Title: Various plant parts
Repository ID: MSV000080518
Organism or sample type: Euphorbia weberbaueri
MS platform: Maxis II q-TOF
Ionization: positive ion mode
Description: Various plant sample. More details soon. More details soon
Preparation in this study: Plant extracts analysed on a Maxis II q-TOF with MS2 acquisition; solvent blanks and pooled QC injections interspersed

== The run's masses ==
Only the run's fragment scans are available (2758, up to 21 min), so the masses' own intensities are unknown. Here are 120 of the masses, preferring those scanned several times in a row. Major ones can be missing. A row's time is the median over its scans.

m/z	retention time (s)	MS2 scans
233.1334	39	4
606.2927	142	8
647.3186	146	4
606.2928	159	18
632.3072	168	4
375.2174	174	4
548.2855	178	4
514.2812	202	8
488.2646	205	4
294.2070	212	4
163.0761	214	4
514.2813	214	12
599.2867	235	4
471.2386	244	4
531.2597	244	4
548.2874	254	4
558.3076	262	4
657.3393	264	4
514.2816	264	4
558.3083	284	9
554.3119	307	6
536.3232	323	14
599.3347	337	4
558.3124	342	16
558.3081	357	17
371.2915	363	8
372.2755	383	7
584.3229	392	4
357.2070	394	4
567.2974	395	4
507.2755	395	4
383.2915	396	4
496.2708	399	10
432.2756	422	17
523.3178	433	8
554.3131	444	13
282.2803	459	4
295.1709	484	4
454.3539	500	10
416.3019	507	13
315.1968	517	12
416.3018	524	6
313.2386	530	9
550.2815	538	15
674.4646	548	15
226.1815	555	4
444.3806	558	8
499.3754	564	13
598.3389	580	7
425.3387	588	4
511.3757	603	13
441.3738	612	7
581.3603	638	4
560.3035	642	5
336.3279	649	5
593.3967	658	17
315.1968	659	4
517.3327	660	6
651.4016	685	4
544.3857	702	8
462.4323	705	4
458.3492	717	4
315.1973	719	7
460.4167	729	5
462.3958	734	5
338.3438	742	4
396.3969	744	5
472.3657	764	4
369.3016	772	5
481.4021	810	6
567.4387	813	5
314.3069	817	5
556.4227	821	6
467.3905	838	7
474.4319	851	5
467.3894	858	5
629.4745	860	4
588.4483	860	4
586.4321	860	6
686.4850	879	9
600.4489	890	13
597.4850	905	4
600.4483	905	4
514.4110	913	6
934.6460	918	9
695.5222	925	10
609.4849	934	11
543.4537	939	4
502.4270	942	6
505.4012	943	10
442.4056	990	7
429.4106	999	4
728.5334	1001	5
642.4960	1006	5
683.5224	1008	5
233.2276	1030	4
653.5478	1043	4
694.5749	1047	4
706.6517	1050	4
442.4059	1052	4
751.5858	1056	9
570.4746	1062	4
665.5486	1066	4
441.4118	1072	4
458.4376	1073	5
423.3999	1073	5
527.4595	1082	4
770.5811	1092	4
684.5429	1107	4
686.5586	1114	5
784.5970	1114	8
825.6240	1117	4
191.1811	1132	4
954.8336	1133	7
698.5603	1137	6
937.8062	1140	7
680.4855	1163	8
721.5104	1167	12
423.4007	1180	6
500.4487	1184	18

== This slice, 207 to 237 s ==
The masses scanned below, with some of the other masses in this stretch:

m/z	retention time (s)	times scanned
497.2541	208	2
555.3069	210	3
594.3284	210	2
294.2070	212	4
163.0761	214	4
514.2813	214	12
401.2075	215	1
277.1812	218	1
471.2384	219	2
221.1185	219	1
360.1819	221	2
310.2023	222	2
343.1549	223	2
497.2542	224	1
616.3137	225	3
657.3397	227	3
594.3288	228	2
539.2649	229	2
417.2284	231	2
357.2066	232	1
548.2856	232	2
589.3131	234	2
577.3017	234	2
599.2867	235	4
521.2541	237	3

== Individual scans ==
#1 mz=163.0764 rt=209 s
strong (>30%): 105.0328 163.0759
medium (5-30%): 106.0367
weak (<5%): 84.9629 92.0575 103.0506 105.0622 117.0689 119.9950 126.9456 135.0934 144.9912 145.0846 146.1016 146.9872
Composition C10H11O2+; not identified further. This scan alone may not settle the call.
Ranked candidates:
Allyl benzoate, C=CCOC(=O)c1ccccc1 as [M+H]+, p=34%
Benzoylacetone, CC(=O)CC(=O)c1ccccc1 as [M+H]+, p=10%
3-hydroxypropyl benzoate, O=C(OCCCO)c1ccccc1 as [M+H-H2O]+, p=5%
not listed, p=51%

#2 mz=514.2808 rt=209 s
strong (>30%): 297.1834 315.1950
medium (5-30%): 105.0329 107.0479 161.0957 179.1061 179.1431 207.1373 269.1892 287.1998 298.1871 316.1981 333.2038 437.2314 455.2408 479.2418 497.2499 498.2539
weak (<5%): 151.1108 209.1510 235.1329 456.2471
C29H40NO7+; most likely C29H36O7 as [M+NH4]+. No structure assigned.

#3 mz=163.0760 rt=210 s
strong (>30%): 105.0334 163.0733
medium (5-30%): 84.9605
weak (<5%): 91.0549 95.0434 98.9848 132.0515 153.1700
Composition C10H11O2+; not identified further. Possibly formed in the source.

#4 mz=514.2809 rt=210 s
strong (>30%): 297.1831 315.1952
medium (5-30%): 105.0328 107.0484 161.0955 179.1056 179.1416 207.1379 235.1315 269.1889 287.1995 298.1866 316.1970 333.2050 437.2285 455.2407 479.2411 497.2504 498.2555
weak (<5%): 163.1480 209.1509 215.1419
C29H40NO7+; most likely C29H36O7 as [M+NH4]+. No structure assigned.

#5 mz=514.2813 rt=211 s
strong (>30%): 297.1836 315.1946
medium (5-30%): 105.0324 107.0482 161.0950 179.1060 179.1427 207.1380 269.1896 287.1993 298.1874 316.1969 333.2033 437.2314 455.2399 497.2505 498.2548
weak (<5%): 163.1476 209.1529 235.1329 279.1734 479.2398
C29H40NO7+; most likely C29H36O7 as [M+NH4]+. No structure assigned.

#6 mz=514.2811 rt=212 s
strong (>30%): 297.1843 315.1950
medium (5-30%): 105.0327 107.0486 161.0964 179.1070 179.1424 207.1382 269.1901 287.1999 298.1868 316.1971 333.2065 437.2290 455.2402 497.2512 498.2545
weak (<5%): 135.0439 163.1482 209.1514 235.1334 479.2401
C29H40NO7+; most likely C29H36O7 as [M+NH4]+. No structure assigned.

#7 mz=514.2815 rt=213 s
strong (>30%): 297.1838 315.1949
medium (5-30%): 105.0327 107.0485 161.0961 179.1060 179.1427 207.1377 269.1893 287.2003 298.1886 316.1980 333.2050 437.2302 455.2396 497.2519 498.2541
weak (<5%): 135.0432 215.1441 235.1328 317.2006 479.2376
C29H40NO7+; most likely C29H36O7 as [M+NH4]+. No structure assigned.

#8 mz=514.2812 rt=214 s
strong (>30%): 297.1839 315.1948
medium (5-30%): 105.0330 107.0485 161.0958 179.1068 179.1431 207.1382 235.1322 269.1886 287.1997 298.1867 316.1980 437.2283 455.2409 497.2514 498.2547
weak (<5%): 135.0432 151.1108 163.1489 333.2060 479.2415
C29H40NO7+; most likely C29H36O7 as [M+NH4]+. No structure assigned.

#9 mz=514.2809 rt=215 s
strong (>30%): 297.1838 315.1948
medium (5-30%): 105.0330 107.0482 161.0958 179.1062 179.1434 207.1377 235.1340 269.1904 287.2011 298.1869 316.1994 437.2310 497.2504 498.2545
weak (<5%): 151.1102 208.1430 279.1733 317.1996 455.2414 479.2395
C29H40NO7+; most likely C29H36O7 as [M+NH4]+. No structure assigned.

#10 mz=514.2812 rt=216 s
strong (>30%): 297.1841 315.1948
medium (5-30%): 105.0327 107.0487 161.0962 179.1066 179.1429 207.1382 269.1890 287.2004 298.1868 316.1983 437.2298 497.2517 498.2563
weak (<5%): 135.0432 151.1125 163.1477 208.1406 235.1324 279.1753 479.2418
C29H40NO7+; most likely C29H36O7 as [M+NH4]+. No structure assigned.

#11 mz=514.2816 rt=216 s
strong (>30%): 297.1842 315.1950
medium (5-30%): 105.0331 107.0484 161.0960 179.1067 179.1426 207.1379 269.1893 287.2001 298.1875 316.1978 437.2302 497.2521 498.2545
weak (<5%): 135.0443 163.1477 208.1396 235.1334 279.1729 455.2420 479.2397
C29H40NO7+; most likely C29H36O7 as [M+NH4]+. No structure assigned.

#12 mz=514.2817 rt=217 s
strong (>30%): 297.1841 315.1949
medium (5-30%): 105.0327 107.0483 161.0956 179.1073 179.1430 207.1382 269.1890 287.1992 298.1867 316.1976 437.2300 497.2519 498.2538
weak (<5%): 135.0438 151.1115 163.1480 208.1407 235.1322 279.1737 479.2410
C29H40NO7+; most likely C29H36O7 as [M+NH4]+. No structure assigned.

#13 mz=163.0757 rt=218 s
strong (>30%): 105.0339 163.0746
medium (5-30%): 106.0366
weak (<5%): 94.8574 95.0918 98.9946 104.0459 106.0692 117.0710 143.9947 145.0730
Composition C10H11O2+; not identified further. This scan alone may not settle the call.
Ranked candidates for C10H10O2 [M+H]+:
Benzoylacetone, CC(=O)CC(=O)c1ccccc1, p=39%
Allyl benzoate, C=CCOC(=O)c1ccccc1, p=8%
not listed, p=53%

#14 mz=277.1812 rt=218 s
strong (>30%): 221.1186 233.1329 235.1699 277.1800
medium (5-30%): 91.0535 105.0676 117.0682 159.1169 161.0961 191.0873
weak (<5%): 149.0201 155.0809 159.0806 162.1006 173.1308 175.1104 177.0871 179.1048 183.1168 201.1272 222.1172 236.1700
Mass differences fit C2H2O to 235.1699, C4H8 to 221.1186. C17H25O3+; most likely C17H24O3 as [M+H]+. No structure assigned.

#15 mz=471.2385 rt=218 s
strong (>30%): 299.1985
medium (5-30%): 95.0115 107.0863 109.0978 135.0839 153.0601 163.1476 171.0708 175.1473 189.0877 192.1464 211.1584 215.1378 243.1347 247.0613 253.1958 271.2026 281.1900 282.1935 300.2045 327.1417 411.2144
Composition C27H35O7+; not identified further. Another ion of the same compound would help confirm this.

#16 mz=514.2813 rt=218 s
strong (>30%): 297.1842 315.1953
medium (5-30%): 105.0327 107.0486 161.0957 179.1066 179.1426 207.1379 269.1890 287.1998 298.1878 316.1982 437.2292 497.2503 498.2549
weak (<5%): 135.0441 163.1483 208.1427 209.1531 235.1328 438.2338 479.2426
C29H40NO7+; most likely C29H36O7 as [M+NH4]+. No structure assigned.

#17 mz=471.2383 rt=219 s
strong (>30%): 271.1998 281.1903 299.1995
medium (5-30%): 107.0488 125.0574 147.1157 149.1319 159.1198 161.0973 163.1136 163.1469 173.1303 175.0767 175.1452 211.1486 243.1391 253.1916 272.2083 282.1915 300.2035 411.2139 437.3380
Mass differences fit C2H4O2 to 411.2139. Ion formula probably C27H35O7+.

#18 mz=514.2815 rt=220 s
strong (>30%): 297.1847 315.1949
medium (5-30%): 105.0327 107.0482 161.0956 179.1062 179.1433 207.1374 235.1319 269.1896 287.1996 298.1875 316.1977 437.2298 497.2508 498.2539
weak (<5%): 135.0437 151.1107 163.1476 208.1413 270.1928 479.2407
C29H40NO7+; most likely C29H36O7 as [M+NH4]+. No structure assigned.

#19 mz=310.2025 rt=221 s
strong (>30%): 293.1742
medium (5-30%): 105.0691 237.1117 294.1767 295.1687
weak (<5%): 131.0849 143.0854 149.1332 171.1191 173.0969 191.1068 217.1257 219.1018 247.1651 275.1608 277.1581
C17H28NO4+; most likely C17H24O4 as [M+NH4]+. No structure assigned.

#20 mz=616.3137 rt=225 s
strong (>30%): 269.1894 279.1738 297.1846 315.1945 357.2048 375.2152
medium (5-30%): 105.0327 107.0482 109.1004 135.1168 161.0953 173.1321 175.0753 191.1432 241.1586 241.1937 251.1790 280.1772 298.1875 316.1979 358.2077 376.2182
C33H46NO10+; most likely C33H42O10 as [M+NH4]+. No structure assigned.

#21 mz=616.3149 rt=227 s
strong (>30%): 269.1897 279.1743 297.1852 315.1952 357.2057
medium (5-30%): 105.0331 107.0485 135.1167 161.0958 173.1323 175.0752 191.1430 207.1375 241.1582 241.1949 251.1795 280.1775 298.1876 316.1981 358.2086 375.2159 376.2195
C33H46NO10+; most likely C33H42O10 as [M+NH4]+. No structure assigned.

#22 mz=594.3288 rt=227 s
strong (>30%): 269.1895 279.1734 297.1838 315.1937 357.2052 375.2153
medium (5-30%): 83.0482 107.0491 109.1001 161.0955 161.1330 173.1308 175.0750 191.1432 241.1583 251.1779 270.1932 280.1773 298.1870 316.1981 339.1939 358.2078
C31H48NO10+; most likely C31H44O10 as [M+NH4]+. No structure assigned.

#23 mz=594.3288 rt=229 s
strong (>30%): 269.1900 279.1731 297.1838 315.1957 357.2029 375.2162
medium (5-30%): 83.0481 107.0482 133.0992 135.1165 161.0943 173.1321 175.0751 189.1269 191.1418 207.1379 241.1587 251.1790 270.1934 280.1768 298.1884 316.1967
C31H48NO10+; most likely C31H44O10 as [M+NH4]+. No structure assigned.

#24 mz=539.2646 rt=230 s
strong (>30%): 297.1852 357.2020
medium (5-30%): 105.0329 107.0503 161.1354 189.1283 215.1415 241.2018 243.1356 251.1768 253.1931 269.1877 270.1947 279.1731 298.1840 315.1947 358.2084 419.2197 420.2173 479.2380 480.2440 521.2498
Composition C31H39O8+; not identified further. Class: Prenol lipids.

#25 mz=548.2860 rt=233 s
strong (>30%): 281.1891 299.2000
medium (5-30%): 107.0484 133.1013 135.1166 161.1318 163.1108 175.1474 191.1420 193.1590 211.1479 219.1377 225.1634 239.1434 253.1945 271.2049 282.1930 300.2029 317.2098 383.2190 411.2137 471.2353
C29H42NO9+; most likely C29H38O9 as [M+NH4]+. No structure assigned. Class: Prenol lipids.

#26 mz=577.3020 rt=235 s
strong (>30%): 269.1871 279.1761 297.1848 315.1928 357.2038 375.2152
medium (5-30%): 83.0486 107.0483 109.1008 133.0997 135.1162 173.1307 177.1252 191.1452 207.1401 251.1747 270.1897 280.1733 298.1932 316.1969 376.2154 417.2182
Composition C31H45O10+; not identified further.

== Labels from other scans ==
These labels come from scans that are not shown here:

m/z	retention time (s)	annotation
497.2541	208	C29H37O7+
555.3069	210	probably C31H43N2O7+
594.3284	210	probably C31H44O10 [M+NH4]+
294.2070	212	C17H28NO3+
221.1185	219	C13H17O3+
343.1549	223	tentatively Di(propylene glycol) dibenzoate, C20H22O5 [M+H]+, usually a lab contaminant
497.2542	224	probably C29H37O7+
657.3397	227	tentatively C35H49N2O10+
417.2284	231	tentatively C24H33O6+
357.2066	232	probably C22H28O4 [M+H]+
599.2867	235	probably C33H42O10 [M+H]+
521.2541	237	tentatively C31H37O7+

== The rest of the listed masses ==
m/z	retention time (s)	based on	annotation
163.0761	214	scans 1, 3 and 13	probably C10H11O2+
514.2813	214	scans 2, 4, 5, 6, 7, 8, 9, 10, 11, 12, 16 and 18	probably C29H36O7 [M+NH4]+
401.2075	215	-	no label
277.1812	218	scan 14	probably C17H24O3 [M+H]+
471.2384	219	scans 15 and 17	probably C27H35O7+
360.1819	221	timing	probably [M+NH4]+ of the molecule that gives 343.1549 (tentatively Di(propylene glycol) dibenzoate), usually a lab contaminant
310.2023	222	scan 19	probably C17H24O4 [M+NH4]+
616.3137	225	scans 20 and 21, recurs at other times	probably C33H42O10 [M+NH4]+ (perhaps background, or a peak's tail)
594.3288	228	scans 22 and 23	probably C31H44O10 [M+NH4]+
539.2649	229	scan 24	C31H39O8+
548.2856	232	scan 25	probably C29H38O9 [M+NH4]+
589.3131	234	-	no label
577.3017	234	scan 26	C31H45O10+

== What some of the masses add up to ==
- At 223 s, 2 masses probably come from one molecule, tentatively Di(propylene glycol) dibenzoate (C20H22O5), usually a lab contaminant: 343.1549 [M+H]+ and 360.1819 [M+NH4]+.